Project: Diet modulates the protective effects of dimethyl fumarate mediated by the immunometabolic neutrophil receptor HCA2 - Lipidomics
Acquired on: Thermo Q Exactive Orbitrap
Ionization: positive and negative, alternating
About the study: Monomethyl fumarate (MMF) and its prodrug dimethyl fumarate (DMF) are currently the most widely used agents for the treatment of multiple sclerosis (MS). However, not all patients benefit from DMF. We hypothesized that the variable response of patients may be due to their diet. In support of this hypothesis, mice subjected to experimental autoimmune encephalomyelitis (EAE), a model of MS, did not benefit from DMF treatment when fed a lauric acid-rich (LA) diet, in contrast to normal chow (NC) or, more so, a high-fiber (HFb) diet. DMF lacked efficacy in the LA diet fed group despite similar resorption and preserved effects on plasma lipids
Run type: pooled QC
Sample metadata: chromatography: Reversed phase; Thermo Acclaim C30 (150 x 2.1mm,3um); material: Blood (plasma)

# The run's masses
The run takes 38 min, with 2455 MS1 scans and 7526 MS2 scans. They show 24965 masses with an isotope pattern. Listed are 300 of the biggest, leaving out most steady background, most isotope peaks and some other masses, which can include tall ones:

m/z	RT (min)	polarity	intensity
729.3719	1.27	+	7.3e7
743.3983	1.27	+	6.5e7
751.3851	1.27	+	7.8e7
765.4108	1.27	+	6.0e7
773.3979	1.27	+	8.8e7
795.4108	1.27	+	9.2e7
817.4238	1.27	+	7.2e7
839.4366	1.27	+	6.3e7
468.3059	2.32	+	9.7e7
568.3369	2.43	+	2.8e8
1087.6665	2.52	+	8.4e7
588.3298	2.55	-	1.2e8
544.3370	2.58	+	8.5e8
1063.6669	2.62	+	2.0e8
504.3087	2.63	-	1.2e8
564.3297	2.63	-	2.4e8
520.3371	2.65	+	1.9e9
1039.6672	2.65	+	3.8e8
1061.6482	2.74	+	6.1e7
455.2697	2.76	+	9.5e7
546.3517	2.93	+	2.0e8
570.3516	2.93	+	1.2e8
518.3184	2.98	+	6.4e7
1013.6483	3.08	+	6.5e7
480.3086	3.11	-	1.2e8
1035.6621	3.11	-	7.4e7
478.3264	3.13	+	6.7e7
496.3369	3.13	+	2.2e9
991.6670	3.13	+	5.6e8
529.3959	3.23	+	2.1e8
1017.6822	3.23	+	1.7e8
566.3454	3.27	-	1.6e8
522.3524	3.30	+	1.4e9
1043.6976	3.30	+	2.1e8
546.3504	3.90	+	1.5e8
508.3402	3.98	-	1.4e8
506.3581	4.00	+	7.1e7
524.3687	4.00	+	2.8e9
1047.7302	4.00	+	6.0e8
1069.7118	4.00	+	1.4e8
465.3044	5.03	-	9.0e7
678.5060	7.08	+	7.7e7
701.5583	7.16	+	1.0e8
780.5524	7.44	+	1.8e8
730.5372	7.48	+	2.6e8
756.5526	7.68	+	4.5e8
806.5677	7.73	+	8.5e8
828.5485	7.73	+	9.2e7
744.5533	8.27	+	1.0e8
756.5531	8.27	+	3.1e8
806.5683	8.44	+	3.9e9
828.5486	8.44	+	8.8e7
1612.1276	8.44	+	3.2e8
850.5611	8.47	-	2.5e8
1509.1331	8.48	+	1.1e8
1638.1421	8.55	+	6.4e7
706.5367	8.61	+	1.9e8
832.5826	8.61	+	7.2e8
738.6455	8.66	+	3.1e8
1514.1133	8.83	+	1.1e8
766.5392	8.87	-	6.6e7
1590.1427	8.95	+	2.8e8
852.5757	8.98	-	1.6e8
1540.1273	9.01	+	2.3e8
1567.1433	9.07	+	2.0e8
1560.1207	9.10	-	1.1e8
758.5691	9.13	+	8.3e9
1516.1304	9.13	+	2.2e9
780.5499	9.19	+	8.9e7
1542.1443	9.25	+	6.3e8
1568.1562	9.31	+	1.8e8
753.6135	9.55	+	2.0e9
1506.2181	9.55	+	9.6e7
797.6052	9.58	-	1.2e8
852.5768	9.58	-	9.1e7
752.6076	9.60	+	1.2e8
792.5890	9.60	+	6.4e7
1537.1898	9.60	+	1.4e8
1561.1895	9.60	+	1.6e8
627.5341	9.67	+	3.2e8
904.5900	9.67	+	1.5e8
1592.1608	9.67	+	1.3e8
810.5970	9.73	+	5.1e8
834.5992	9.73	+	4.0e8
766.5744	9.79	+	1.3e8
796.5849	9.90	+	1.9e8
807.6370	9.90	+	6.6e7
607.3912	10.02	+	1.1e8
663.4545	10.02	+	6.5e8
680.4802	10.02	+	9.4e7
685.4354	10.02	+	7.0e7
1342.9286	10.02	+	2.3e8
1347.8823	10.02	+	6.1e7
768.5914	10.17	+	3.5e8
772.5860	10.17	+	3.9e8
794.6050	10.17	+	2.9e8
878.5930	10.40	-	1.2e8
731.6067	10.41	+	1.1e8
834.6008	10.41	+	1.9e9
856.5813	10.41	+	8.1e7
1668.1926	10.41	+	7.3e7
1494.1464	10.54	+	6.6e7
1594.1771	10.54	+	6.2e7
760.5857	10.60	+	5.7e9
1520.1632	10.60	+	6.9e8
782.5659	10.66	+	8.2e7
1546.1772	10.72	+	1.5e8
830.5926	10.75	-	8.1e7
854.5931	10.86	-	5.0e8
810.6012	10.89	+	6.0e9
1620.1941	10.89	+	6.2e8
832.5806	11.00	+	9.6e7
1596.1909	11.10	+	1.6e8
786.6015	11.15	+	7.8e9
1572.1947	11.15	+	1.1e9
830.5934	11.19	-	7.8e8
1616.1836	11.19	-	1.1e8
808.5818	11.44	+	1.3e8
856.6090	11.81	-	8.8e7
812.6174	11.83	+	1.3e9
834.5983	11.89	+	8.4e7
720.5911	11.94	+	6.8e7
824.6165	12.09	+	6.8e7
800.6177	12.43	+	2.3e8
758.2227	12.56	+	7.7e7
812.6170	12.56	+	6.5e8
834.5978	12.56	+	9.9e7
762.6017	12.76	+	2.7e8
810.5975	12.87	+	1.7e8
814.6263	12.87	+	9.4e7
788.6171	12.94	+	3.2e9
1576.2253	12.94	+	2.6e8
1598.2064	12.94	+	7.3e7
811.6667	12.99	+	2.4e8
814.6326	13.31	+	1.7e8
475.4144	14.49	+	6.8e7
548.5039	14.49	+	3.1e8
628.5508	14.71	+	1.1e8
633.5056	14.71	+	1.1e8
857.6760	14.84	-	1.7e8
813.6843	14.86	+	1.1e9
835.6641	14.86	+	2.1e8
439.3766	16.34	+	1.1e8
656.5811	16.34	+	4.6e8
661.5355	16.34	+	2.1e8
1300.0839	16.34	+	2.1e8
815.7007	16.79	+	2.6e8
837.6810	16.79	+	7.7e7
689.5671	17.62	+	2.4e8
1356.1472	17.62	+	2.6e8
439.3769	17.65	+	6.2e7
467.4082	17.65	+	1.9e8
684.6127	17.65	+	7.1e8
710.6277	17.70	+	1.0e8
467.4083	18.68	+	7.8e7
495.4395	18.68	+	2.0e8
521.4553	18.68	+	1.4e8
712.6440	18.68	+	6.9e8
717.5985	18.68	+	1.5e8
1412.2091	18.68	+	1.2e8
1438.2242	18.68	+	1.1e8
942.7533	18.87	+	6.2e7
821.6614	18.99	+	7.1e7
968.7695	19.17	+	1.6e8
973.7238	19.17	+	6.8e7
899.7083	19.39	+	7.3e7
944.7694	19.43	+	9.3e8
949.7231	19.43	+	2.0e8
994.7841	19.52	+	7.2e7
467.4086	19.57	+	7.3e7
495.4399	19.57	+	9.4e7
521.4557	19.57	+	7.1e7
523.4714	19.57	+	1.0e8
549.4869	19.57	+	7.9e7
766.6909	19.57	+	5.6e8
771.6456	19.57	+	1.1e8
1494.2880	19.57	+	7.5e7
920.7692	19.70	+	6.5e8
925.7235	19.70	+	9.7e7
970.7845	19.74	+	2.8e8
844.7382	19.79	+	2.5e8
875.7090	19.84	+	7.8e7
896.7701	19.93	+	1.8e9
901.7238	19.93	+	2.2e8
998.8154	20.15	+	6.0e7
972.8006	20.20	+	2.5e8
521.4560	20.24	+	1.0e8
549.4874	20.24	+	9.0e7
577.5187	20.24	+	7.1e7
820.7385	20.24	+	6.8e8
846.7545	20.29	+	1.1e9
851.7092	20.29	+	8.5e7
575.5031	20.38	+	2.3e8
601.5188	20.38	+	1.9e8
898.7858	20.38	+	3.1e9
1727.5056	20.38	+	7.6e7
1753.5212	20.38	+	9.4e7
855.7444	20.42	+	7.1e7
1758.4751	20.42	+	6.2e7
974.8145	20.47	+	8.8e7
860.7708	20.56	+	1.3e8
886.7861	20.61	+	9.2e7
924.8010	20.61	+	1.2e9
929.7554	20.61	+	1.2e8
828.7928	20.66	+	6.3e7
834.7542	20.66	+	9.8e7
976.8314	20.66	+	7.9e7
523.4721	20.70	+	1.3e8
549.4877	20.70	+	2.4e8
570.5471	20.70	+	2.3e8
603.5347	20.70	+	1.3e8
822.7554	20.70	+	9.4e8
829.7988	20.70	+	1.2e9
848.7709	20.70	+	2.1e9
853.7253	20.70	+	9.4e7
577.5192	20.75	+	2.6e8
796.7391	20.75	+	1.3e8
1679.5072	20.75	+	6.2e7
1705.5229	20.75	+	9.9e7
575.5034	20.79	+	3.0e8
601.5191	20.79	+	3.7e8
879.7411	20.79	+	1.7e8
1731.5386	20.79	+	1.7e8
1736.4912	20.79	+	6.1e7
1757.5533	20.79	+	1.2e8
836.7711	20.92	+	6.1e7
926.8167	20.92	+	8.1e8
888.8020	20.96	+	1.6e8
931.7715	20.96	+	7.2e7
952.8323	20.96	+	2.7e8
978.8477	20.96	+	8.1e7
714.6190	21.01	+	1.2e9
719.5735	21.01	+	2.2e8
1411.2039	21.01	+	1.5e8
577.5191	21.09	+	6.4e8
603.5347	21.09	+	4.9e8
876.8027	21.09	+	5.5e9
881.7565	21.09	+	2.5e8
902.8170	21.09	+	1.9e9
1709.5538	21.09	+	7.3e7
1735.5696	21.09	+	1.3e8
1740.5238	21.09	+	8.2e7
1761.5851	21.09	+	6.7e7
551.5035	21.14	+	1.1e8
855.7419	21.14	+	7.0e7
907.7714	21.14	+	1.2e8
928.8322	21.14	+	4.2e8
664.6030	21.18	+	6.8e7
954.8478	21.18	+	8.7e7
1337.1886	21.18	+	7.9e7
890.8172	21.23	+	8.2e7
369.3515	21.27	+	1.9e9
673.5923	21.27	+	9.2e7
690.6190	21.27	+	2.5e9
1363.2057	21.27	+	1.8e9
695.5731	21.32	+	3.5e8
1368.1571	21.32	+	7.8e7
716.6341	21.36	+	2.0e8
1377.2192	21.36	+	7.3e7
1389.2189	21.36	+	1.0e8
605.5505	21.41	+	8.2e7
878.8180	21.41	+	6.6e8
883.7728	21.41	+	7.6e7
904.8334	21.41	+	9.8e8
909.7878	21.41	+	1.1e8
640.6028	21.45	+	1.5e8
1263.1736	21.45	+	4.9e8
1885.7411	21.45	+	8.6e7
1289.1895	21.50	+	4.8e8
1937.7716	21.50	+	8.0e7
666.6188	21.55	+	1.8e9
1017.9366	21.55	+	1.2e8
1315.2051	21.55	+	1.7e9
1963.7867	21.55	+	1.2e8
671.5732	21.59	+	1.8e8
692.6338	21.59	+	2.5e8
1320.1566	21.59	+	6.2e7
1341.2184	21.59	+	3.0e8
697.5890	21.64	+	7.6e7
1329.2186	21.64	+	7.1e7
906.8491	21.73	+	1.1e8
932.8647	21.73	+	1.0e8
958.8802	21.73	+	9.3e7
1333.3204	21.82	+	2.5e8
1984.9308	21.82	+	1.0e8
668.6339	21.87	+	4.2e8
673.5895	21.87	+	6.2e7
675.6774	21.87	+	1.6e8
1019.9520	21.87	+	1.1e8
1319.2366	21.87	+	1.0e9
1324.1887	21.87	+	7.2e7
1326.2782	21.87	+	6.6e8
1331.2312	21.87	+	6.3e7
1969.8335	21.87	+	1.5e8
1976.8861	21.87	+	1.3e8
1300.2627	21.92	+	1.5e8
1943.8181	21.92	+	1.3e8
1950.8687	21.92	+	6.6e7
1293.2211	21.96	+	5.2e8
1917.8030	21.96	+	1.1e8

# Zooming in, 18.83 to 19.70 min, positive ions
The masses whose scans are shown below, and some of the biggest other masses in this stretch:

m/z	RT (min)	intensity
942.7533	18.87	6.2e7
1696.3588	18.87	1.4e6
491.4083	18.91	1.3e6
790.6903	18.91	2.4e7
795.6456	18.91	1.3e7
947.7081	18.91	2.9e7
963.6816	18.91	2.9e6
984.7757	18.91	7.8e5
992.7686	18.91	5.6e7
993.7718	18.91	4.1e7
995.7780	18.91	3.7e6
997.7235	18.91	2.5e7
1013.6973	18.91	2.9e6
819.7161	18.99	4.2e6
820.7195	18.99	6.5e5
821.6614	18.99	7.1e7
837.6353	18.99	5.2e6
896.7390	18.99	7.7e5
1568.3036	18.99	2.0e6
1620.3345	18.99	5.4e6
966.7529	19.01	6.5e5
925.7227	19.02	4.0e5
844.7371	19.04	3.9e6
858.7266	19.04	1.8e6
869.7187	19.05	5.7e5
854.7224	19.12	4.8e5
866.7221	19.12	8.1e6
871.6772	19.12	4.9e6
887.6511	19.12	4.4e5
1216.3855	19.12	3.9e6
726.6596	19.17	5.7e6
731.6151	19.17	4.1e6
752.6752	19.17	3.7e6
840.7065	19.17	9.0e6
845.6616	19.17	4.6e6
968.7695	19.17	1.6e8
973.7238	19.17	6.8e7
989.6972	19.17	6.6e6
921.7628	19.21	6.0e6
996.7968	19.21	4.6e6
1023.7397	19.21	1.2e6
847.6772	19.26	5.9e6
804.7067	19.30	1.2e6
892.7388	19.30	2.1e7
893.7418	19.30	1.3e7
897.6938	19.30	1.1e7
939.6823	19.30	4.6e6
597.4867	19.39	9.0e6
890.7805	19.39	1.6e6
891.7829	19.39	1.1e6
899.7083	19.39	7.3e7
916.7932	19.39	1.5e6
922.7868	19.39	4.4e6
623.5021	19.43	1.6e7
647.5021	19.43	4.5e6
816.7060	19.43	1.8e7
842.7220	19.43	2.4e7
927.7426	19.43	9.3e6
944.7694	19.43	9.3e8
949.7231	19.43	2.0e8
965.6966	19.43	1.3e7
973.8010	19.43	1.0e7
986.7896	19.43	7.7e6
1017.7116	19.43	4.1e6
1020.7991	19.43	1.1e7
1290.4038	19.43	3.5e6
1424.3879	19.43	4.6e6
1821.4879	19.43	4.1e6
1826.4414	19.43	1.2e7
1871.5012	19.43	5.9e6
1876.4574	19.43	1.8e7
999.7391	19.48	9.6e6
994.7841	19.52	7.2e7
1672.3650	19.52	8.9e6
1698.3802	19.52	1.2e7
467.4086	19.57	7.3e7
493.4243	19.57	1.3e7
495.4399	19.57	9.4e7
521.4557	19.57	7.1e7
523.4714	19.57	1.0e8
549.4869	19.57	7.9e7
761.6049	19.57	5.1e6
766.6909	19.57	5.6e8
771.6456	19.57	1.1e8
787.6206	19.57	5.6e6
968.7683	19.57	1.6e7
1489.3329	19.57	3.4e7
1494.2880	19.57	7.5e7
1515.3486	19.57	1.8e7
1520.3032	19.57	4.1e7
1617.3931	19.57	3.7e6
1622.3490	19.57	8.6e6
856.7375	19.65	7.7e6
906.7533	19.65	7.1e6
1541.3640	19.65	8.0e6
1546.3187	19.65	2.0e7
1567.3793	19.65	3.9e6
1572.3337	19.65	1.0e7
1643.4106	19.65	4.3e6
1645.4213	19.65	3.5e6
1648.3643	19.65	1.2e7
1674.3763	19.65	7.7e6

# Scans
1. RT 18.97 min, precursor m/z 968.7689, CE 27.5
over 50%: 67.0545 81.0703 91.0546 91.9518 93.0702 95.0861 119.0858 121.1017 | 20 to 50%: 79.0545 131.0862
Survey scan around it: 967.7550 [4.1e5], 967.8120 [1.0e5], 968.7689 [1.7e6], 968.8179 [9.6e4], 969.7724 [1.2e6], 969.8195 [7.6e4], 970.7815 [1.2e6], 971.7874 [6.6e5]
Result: Fragments with one fitting formula: 131.0862 C10H11+, 121.1017 C9H13+, 119.0858 C9H11+, 95.0861 C7H11+, 93.0702 C7H9+, 91.0546 C7H7+, 81.0703 C6H9+, 79.0545 C6H7+, 67.0545 C5H7+. Possible markers: 91.0546 (benzyl or tropylium). No formula scored well. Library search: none. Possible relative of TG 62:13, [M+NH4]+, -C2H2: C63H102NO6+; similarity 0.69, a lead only.

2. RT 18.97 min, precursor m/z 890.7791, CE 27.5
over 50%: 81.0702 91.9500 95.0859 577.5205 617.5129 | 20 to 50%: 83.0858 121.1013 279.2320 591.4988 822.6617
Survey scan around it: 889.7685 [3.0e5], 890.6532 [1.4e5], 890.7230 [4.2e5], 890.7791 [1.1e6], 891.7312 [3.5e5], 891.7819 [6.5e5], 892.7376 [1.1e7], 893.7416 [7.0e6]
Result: Tentative composition C55H104NO7+.
Peak formulas, by exact mass:
617.5129 = C39H69O5+
591.4988 = C37H67O5+
577.5205 = C37H69O4+
279.2320 = C18H31O2+
121.1013 = C9H13+
95.0859 = C7H11+
83.0858 = C6H11+
81.0702 = C6H9+

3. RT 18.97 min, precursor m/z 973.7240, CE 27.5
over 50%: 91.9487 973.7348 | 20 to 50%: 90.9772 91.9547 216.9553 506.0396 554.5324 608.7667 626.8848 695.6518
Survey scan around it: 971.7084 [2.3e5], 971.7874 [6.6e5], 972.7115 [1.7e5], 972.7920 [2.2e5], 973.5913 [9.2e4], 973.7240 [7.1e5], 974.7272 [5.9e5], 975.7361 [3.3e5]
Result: Tentative composition C63H98NaO6+. Another ion of the same compound would help confirm this. Some main peaks are unassigned, so the spectrum may be mixed.

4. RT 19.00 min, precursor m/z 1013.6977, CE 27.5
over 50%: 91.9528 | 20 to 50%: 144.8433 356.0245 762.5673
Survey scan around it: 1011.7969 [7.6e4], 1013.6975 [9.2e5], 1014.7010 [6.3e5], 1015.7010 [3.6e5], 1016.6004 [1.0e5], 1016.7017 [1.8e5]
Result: Tentative composition C65H98KO6+. Another ion of the same compound would help confirm this. Some main peaks are unassigned, so the spectrum may be mixed.

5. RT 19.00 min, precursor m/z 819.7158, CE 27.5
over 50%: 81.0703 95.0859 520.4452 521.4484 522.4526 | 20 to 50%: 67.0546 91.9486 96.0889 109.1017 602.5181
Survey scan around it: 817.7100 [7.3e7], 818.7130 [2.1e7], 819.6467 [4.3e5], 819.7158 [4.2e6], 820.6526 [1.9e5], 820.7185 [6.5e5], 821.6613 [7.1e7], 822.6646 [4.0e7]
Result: Tentative composition C50H95N2O6+. Another ion of the same compound would help confirm this. Estimated probability 0.82.
Peak formulas, by exact mass:
602.5181 = C38H68NO4+
522.4526 = C32H60NO4+
521.4484 = C32H59NO4+•
109.1017 = C8H13+
95.0859 = C7H11+
81.0703 = C6H9+
67.0546 = C5H7+

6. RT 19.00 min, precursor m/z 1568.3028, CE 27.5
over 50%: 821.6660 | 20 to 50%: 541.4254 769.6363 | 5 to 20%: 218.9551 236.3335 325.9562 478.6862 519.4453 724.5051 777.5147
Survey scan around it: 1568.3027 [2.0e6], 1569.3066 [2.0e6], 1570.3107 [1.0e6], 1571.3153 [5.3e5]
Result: Tentative composition C98H176NaO12+. Another ion of the same compound would help confirm this. Some main peaks are unassigned, so the spectrum may be mixed.

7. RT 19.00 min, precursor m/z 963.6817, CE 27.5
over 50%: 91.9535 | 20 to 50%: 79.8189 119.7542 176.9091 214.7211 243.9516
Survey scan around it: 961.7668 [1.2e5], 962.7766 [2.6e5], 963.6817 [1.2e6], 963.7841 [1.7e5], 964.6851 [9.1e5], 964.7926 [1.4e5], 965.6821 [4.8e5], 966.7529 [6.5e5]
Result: Tentative composition C61H96KO6+. Another ion of the same compound would help confirm this. Some main peaks are unassigned, so the spectrum may be mixed.

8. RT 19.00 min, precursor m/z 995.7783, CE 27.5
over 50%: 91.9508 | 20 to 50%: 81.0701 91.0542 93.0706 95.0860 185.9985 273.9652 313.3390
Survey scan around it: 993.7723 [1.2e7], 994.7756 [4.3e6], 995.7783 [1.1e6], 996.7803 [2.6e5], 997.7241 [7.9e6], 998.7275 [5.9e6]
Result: Fragments with one fitting formula: 95.0860 C7H11+, 93.0706 C7H9+, 91.0542 C7H7+, 81.0701 C6H9+. Possible markers: 91.0542 (benzyl or tropylium). No formula scored well. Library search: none.

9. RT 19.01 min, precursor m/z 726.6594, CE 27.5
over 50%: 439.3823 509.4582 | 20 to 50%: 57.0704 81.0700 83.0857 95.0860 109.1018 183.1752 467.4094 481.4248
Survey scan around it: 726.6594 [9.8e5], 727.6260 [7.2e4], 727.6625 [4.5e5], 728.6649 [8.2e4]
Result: Level 3: TG 41:0 | C44H84O6 | [M+NH4]+.
Peak formulas, by exact mass:
509.4582 = C32H61O4+
481.4248 = C30H57O4+
467.4094 = C29H55O4+
439.3823 = C27H51O4+
183.1752 = C12H23O+
109.1018 = C8H13+
95.0860 = C7H11+
83.0857 = C6H11+
81.0700 = C6H9+
57.0704 = C4H9+

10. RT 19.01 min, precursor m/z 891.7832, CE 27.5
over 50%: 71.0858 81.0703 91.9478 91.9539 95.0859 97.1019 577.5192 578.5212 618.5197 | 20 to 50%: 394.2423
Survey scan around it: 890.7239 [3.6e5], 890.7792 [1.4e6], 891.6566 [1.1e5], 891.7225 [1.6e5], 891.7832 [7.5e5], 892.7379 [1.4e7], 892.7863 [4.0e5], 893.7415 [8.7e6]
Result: The ion is C55H104NO7+. Estimated probability 0.93. Likely class: Glycerolipids. What was isolated is the M+1 isotope of that ion.

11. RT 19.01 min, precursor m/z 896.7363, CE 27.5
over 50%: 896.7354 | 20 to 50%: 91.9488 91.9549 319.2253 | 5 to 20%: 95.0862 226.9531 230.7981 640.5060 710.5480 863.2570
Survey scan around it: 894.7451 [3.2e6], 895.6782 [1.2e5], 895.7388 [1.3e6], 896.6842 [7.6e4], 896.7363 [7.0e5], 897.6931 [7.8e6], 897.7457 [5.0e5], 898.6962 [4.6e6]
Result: Tentative composition C55H100NaO7+. What was isolated is the M+1 isotope of that ion.

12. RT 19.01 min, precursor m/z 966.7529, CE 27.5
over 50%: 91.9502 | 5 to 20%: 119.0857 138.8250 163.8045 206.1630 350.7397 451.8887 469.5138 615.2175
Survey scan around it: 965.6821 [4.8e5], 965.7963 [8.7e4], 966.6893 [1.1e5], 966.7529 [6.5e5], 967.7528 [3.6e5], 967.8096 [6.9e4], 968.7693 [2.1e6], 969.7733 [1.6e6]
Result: Tentative composition C63H100NO6+. A better scan would help confirm this. Some main peaks are unassigned, so the spectrum may be mixed.

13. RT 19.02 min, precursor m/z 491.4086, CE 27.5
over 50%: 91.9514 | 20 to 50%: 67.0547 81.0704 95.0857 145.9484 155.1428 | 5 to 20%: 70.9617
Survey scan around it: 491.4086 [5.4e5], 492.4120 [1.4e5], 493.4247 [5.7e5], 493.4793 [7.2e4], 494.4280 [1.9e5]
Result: The ion is C31H55O4+. Some main peaks are unassigned, so the spectrum may be mixed.

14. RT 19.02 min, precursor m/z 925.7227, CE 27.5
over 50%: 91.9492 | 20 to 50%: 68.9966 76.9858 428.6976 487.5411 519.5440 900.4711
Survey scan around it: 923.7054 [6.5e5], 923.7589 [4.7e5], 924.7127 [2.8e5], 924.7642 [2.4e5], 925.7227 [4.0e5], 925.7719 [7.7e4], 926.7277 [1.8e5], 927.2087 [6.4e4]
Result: Tentative composition C61H97O6+. Another ion of the same compound would help confirm this. Some main peaks are unassigned, so the spectrum may be mixed.

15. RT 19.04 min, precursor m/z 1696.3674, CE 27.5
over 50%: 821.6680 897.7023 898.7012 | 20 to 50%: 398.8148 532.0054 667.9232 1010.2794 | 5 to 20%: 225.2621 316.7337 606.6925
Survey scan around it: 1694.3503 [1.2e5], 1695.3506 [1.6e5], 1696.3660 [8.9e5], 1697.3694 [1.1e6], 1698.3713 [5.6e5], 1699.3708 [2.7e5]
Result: Tentative composition C108H184NaO12+. Another ion of the same compound would help confirm this. Some main peaks are unassigned, so the spectrum may be mixed.

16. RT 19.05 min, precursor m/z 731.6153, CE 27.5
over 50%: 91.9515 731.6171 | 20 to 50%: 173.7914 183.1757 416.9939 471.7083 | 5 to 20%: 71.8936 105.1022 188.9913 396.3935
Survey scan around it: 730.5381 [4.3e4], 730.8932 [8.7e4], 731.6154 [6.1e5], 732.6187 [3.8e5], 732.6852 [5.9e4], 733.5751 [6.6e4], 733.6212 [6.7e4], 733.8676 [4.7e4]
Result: Appears at about the same time as scan 9, and together they fit one molecule, C44H84O6, as [M+NH4]+ there and [M+Na]+ here. That would make the ion C44H84NaO6+.

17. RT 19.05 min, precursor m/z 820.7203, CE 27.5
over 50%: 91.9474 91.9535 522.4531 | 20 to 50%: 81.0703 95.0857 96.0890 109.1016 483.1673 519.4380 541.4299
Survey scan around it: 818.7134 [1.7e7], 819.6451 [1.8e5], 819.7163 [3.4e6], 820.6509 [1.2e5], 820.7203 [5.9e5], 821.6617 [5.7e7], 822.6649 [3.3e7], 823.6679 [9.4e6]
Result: Fragments with one fitting formula: 109.1016 C8H13+, 95.0857 C7H11+, 81.0703 C6H9+. No formula scored well. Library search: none.

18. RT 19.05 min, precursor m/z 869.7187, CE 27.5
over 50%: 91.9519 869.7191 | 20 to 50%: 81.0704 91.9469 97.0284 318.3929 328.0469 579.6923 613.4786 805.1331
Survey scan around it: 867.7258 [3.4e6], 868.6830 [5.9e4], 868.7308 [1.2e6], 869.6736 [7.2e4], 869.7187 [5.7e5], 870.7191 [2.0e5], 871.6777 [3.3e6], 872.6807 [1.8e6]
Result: Tentative composition C50H97N2O9+.

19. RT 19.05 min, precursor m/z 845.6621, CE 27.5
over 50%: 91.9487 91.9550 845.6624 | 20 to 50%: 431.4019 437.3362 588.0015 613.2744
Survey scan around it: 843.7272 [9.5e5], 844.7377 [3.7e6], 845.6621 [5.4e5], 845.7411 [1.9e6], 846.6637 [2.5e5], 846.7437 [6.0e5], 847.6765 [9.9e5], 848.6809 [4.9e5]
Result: Tentative composition C53H90NaO6+. Another ion of the same compound would help confirm this. Some main peaks are unassigned, so the spectrum may be mixed. The spectrum may be mixed.

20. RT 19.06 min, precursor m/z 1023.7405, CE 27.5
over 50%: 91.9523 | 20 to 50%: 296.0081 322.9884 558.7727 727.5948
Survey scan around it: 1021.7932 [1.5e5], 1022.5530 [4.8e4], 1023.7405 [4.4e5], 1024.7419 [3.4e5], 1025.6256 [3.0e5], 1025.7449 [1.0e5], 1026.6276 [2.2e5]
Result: The ion is C67H100NaO6+. Another ion of the same compound would help confirm this. Some main peaks are unassigned, so the spectrum may be mixed.

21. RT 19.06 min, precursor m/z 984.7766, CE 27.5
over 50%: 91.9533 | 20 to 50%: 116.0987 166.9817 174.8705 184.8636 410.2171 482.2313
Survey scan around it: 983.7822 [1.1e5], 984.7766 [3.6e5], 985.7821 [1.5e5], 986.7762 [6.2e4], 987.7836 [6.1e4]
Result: Tentative composition C58H107NNaO9+. Another ion of the same compound would help confirm this. Some main peaks are unassigned, so the spectrum may be mixed.

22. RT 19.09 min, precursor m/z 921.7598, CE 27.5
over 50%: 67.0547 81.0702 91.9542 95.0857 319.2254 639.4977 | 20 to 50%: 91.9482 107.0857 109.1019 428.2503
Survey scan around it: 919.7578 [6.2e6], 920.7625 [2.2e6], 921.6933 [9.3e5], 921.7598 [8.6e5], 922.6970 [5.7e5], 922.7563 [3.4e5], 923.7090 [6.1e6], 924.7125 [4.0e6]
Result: Tentative composition C58H101N2O6+. Another ion of the same compound would help confirm this. Estimated probability 0.56. The spectrum may be mixed.
Peak formulas, by exact mass:
639.4977 = C41H67O5+
319.2254 = C15H31N2O5+
109.1019 = C8H13+
107.0857 = C8H11+
95.0857 = C7H11+
81.0702 = C6H9+
67.0547 = C5H7+

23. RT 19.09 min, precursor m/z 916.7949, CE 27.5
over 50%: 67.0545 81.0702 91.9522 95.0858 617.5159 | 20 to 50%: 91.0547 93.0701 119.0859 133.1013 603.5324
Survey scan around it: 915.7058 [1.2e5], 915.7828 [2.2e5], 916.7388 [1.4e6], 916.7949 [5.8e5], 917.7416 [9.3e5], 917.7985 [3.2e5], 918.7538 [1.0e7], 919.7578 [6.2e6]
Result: Tentative composition C57H106NO7+. A better scan would help confirm this. Estimated probability 0.79. The spectrum may be mixed.
Peak formulas, by exact mass:
617.5159 = C39H69O5+
133.1013 = C10H13+
119.0859 = C9H11+
95.0858 = C7H11+
93.0701 = C7H9+
91.0547 = C7H7+
81.0702 = C6H9+
67.0545 = C5H7+

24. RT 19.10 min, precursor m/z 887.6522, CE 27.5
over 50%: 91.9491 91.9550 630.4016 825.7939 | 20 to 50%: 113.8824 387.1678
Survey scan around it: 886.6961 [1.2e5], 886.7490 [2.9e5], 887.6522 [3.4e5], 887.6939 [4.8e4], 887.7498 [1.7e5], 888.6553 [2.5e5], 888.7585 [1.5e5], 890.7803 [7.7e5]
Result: The ion is C55H92KO6+. Another ion of the same compound would help confirm this. Some main peaks are unassigned, so the spectrum may be mixed.

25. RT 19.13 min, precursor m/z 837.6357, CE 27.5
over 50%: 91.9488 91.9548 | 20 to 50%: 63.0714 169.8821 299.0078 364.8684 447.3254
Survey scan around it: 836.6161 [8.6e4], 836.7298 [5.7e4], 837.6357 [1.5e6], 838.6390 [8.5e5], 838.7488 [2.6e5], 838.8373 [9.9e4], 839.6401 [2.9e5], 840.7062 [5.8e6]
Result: Tentative composition C51H90KO6+. Another ion of the same compound would help confirm this. Some main peaks are unassigned, so the spectrum may be mixed.

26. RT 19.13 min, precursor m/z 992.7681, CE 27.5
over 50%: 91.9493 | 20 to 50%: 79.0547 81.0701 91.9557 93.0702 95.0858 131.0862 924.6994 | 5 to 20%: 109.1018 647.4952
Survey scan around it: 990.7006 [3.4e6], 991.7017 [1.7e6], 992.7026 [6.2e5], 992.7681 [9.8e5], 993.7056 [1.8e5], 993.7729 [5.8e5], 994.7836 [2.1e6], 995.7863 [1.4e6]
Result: Appears at about the same time as scan 4, and the two masses fit one molecule, C65H98O6, as [M+K]+ there and [M+NH4]+ here. The ion is then C65H102NO6+.
Peak formulas, by exact mass:
924.6994 = C64H92O4+•
647.4952 = C42H65NO4+•
131.0862 = C10H11+
109.1018 = C8H13+
95.0858 = C7H11+
93.0702 = C7H9+
81.0701 = C6H9+
79.0547 = C6H7+

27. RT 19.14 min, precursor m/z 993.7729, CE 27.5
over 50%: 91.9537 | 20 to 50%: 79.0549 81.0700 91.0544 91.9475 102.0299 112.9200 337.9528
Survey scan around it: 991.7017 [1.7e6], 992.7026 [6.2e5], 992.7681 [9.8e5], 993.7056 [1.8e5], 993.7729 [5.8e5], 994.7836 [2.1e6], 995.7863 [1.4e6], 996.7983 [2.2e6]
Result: Tentative composition C65H102NO6+. What was isolated is the M+1 isotope of that ion.

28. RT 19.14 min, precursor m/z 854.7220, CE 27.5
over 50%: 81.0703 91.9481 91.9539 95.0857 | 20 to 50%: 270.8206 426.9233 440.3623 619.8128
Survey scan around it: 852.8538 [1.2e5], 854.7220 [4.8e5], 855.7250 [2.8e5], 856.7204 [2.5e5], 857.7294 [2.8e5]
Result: Tentative composition C54H96NO6+. A better scan would help confirm this. Some main peaks are unassigned, so the spectrum may be mixed.

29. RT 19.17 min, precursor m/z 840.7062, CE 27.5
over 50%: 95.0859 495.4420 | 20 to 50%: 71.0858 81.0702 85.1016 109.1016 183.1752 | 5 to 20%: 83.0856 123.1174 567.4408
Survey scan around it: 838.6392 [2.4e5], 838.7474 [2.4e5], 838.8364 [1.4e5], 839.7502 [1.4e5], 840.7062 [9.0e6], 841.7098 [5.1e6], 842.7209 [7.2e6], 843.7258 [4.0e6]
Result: triacylglycerol; TG 50:6; C53H90O6; [M+NH4]+.
Peak formulas, by exact mass:
567.4408 = C37H59O4+
495.4420 = C31H59O4+
183.1752 = C12H23O+
123.1174 = C9H15+
109.1016 = C8H13+
95.0859 = C7H11+
85.1016 = C6H13+
83.0856 = C6H11+
81.0702 = C6H9+
71.0858 = C5H11+

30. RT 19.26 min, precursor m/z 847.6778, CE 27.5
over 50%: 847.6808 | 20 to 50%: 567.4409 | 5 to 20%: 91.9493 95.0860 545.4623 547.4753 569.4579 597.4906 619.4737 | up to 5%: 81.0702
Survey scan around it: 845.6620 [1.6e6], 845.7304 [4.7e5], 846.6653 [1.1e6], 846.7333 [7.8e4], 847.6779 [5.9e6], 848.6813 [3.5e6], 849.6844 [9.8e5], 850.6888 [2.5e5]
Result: Likely formula C53H92O6 ([M+Na]+, ion C53H92NaO6+). Estimated probability 0.95. Likely class: Glycerolipids.
Peak formulas, by exact mass:
847.6808 = C53H92NaO6+ precursor
619.4737 = C39H64NaO4+
545.4623 = C35H61O4+
95.0860 = C7H11+
81.0702 = C6H9+

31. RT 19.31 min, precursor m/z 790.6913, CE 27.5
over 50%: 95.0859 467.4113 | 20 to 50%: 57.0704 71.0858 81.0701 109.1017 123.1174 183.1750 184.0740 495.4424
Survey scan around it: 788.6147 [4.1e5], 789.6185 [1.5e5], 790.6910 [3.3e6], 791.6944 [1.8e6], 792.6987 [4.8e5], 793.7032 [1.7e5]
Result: [M+NH4]+ of TG 46:3, C49H88O6 (rule-based lipid annotation). Sum composition; the individual chains are not resolved.
Peak formulas, by exact mass:
495.4424 = C31H59O4+
467.4113 = C29H55O4+
183.1750 = C12H23O+
123.1174 = C9H15+
109.1017 = C8H13+
95.0859 = C7H11+
81.0701 = C6H9+
71.0858 = C5H11+
57.0704 = C4H9+

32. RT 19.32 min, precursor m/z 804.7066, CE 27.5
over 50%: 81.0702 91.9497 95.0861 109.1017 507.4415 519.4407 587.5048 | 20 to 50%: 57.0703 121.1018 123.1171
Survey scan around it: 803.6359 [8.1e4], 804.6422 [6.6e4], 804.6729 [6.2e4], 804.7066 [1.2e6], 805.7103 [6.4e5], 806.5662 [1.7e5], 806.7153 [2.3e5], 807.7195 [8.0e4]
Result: Lipid: TG 47:3 (C50H90O6, [M+NH4]+).
Peak formulas, by exact mass:
587.5048 = C38H67O4+
519.4407 = C33H59O4+
507.4415 = C32H59O4+
123.1171 = C9H15+
121.1018 = C9H13+
109.1017 = C8H13+
95.0861 = C7H11+
81.0702 = C6H9+
57.0703 = C4H9+

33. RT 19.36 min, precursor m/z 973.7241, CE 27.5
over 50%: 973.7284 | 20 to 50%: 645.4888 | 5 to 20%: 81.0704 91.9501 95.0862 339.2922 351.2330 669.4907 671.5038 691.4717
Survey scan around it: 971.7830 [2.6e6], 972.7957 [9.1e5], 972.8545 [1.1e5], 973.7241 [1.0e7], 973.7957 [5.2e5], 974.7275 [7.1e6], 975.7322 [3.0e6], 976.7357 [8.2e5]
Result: Likely formula C63H98O6 ([M+Na]+, ion C63H98NaO6+). Estimated probability 0.90. Likely class: Glycerolipids.
Peak formulas, by exact mass:
973.7284 = C63H98NaO6+ precursor
339.2922 = C21H39O3+
95.0862 = C7H11+
81.0704 = C6H9+

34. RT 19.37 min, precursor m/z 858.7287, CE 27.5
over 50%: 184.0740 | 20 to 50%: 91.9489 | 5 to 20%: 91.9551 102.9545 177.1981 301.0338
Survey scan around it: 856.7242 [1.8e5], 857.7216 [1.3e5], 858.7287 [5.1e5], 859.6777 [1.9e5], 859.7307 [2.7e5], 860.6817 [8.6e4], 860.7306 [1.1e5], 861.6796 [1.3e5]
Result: Level 3: PC O-42:1 | C50H100NO7P | [M+H]+.
Peak formulas, by exact mass:
184.0740 = C5H15NO4P+

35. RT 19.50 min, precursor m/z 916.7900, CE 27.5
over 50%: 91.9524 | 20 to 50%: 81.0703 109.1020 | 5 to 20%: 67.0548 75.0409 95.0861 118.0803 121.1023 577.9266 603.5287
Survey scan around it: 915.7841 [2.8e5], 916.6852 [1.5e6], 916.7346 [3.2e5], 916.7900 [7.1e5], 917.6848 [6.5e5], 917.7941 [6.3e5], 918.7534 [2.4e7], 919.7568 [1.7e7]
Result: Tentative composition C57H106NO7+. A better scan would help confirm this. Some main peaks are unassigned, so the spectrum may be mixed. The spectrum may be mixed.

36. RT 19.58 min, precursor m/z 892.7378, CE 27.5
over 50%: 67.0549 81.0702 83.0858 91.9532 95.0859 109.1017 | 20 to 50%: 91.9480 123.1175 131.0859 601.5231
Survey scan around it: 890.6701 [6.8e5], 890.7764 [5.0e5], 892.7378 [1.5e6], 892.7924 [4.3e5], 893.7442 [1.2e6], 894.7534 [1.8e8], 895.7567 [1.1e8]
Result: The ion is C57H98NO6+. Estimated probability 0.94. Likely class: Glycerolipids.
Peak formulas, by exact mass:
601.5231 = C39H69O4+
131.0859 = C10H11+
123.1175 = C9H15+
109.1017 = C8H13+
95.0859 = C7H11+
83.0858 = C6H11+
81.0702 = C6H9+
67.0549 = C5H7+

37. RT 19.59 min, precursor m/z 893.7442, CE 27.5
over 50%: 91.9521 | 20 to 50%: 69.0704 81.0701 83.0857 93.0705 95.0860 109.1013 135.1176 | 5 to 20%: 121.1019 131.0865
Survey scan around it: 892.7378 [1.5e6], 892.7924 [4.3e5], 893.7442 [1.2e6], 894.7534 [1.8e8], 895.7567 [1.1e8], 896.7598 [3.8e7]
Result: Tentative composition C57H98NO6+. What was isolated is the M+1 isotope of that ion. Estimated probability 0.65.

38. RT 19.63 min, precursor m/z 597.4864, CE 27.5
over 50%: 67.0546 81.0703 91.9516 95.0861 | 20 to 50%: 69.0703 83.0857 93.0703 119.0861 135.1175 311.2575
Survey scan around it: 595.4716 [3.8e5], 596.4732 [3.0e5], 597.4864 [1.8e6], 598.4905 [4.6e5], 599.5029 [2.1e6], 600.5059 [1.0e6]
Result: Fragments with one fitting formula: 135.1175 C10H15+, 119.0861 C9H11+, 95.0861 C7H11+, 93.0703 C7H9+, 83.0857 C6H11+, 81.0703 C6H9+, 69.0703 C5H9+, 67.0546 C5H7+. No formula scored well. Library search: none.

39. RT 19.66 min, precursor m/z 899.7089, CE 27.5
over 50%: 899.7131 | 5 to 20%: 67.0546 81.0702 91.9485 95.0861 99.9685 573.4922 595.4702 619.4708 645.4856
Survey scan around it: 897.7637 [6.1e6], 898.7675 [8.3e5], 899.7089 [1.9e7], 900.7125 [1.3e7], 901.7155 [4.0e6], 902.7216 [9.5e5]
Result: Tentative composition C57H96NaO6+.
Peak formulas, by exact mass:
899.7131 = C57H96NaO6+ precursor
573.4922 = C37H65O4+
95.0861 = C7H11+
81.0702 = C6H9+
67.0546 = C5H7+

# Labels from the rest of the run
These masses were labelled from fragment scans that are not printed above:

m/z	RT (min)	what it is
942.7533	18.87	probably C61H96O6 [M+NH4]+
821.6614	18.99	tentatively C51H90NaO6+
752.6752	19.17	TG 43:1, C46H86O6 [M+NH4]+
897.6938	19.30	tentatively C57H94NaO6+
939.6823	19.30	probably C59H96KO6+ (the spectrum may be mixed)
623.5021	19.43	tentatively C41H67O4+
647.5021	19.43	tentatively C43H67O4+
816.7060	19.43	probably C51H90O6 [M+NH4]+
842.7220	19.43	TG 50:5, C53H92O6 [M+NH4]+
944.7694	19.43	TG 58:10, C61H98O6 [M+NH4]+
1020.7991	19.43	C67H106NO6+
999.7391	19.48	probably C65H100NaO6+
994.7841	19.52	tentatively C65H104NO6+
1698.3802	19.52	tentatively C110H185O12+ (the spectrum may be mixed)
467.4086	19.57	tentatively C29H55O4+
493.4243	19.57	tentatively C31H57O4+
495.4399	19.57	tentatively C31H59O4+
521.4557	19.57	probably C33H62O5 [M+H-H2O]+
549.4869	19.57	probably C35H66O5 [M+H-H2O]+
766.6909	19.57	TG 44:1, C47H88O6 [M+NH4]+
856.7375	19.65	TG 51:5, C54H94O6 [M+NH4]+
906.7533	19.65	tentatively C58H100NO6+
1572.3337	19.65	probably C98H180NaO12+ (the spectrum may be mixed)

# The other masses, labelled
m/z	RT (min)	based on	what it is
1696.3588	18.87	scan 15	tentatively C108H184NaO12+ (the spectrum may be mixed)
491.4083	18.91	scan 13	probably C31H55O4+ (the spectrum may be mixed)
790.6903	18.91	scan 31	TG 46:3, C49H88O6 [M+NH4]+
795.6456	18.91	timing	probably [M+Na]+ of the molecule that gives 790.6903 (TG 46:3)
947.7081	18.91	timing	probably [M+Na]+ of the molecule that gives 942.7533 (C61H96O6)
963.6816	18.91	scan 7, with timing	probably [M+K]+ of the molecule that gives 942.7533 (C61H96O6)
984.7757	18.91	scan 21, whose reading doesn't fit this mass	unassigned
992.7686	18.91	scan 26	probably C65H102NO6+, which with 997.7235 and 1013.6973 fits [M+NH4]+ of C65H98O6
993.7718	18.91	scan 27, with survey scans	probably an isotope peak of 992.7686
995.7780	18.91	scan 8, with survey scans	probably an isotope peak of 992.7686
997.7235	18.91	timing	probably [M+Na]+ of the molecule that gives 992.7686 (C65H98O6)
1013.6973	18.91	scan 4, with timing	probably [M+K]+ of the molecule that gives 992.7686 (C65H98O6)
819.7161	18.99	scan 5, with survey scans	probably an isotope peak of 816.7072, and not the ion that its scan alone suggests
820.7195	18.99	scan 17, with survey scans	probably an isotope peak of 816.7072
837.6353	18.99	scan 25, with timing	probably [M+K]+ of the molecule that gives 821.6614 (tentatively C51H90O6)
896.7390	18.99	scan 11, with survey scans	probably an isotope peak of 895.7424
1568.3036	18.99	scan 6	tentatively C98H176NaO12+ (the spectrum may be mixed)
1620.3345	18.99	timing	probably [2M+Na]+ of the molecule that gives 821.6614 (tentatively C51H90O6)
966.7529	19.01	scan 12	tentatively C63H100NO6+ (the spectrum may be mixed)
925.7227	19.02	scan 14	tentatively C61H97O6+ (the spectrum may be mixed)
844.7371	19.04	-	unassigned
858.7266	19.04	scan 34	PC O-42:1, C50H100NO7P [M+H]+
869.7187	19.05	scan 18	tentatively C50H97N2O9+
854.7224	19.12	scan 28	tentatively C54H96NO6+ (the spectrum may be mixed)
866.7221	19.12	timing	probably [M+NH4]+ of the molecule that gives 887.6511 (C55H92O6)
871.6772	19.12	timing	probably [M+Na]+ of the molecule that gives 887.6511 (C55H92O6)
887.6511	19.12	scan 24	probably C55H92KO6+ (the spectrum may be mixed), which with 871.6772 and 866.7221 fits [M+K]+ of C55H92O6
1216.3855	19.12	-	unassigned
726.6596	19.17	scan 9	TG 41:0, C44H84O6 [M+NH4]+
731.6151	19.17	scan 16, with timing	probably [M+Na]+ of the molecule that gives 726.6596 (TG 41:0)
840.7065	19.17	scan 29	TG 50:6, C53H90O6 [M+NH4]+
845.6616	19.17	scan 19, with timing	probably [M+Na]+ of the molecule that gives 840.7065 (TG 50:6)
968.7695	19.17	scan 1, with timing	probably [M+NH4]+ of the molecule that gives 973.7238 (C63H98O6)
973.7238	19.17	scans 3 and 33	probably C63H98O6 [M+Na]+
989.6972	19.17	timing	probably [M+K]+ of the molecule that gives 973.7238 (C63H98O6)
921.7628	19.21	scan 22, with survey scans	probably an isotope peak of 918.7540, and not the ion that its scan alone suggests
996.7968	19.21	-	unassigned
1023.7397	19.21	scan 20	probably C67H100NaO6+ (the spectrum may be mixed)
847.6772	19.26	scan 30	probably C53H92O6 [M+Na]+
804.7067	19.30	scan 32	TG 47:3, C50H90O6 [M+NH4]+
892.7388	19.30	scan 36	C57H98NO6+
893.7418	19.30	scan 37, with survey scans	probably an isotope peak of 892.7388
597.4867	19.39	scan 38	unassigned
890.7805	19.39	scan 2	tentatively C55H104NO7+
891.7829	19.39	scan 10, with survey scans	probably an isotope peak of 890.7805
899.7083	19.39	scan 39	tentatively C57H96NaO6+
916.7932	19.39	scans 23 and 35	tentatively C57H106NO7+ (the spectrum may be mixed)
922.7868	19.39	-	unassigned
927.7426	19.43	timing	probably [M+H]+ of the molecule that gives 944.7694 (TG 58:10)
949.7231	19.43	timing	probably [M+Na]+ of the molecule that gives 944.7694 (TG 58:10)
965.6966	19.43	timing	probably [M+K]+ of the molecule that gives 944.7694 (TG 58:10)
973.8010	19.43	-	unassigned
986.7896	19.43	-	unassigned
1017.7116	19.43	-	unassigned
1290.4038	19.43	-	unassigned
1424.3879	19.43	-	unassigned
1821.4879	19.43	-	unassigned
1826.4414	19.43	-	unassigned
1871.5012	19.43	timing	probably [2M+NH4]+ of the molecule that gives 944.7694 (TG 58:10)
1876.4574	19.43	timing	probably [2M+Na]+ of the molecule that gives 944.7694 (TG 58:10)
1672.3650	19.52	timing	probably [2M+Na]+ of the molecule that gives 842.7220 (TG 50:5)
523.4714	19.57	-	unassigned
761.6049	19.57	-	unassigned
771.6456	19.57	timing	probably [M+Na]+ of the molecule that gives 766.6909 (TG 44:1)
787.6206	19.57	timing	probably [M+K]+ of the molecule that gives 766.6909 (TG 44:1)
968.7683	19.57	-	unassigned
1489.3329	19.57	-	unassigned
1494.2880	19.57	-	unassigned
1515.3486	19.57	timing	probably [2M+NH4]+ of the molecule that gives 766.6909 (TG 44:1)
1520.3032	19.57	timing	probably [2M+Na]+ of the molecule that gives 766.6909 (TG 44:1)
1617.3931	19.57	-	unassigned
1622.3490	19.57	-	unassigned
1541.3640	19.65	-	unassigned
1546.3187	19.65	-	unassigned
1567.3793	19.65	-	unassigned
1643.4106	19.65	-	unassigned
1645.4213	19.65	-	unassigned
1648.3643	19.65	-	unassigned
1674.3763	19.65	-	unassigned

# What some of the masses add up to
- At 18.87 min, 3 masses probably come from one molecule, C61H96O6: 942.7533 [M+NH4]+, 947.7081 [M+Na]+ and 963.6816 [M+K]+.
- At 18.91 min, 2 masses probably come from one molecule, TG 46:3 (C49H88O6): 790.6903 [M+NH4]+ and 795.6456 [M+Na]+.
- At 18.91 min, 3 masses probably come from one molecule, C65H98O6: 992.7686 [M+NH4]+, 997.7235 [M+Na]+ and 1013.6973 [M+K]+.
- At 18.99 min, 3 masses probably come from one molecule, C51H90O6: 821.6614 [M+Na]+, 837.6353 [M+K]+ and 1620.3345 [2M+Na]+.
- At 19.12 min, 3 masses probably come from one molecule, C55H92O6: 887.6511 [M+K]+, 871.6772 [M+Na]+ and 866.7221 [M+NH4]+.
- At 19.17 min, 2 masses probably come from one molecule, TG 50:6 (C53H90O6): 840.7065 [M+NH4]+ and 845.6616 [M+Na]+.
- At 19.17 min, 2 masses probably come from one molecule, TG 41:0 (C44H84O6): 726.6596 [M+NH4]+ and 731.6151 [M+Na]+.
- At 19.17 min, 3 masses probably come from one molecule, C63H98O6: 973.7238 [M+Na]+, 968.7695 [M+NH4]+ and 989.6972 [M+K]+.
- At 19.43 min, 6 masses probably come from one molecule, TG 58:10 (C61H98O6): 944.7694 [M+NH4]+, 927.7426 [M+H]+, 949.7231 [M+Na]+, 965.6966 [M+K]+, 1876.4574 [2M+Na]+ and 1871.5012 [2M+NH4]+.
- At 19.43 min, 2 masses probably come from one molecule, TG 50:5 (C53H92O6): 842.7220 [M+NH4]+ and 1672.3650 [2M+Na]+.
- At 19.57 min, 5 masses probably come from one molecule, TG 44:1 (C47H88O6): 766.6909 [M+NH4]+, 771.6456 [M+Na]+, 787.6206 [M+K]+, 1520.3032 [2M+Na]+ and 1515.3486 [2M+NH4]+.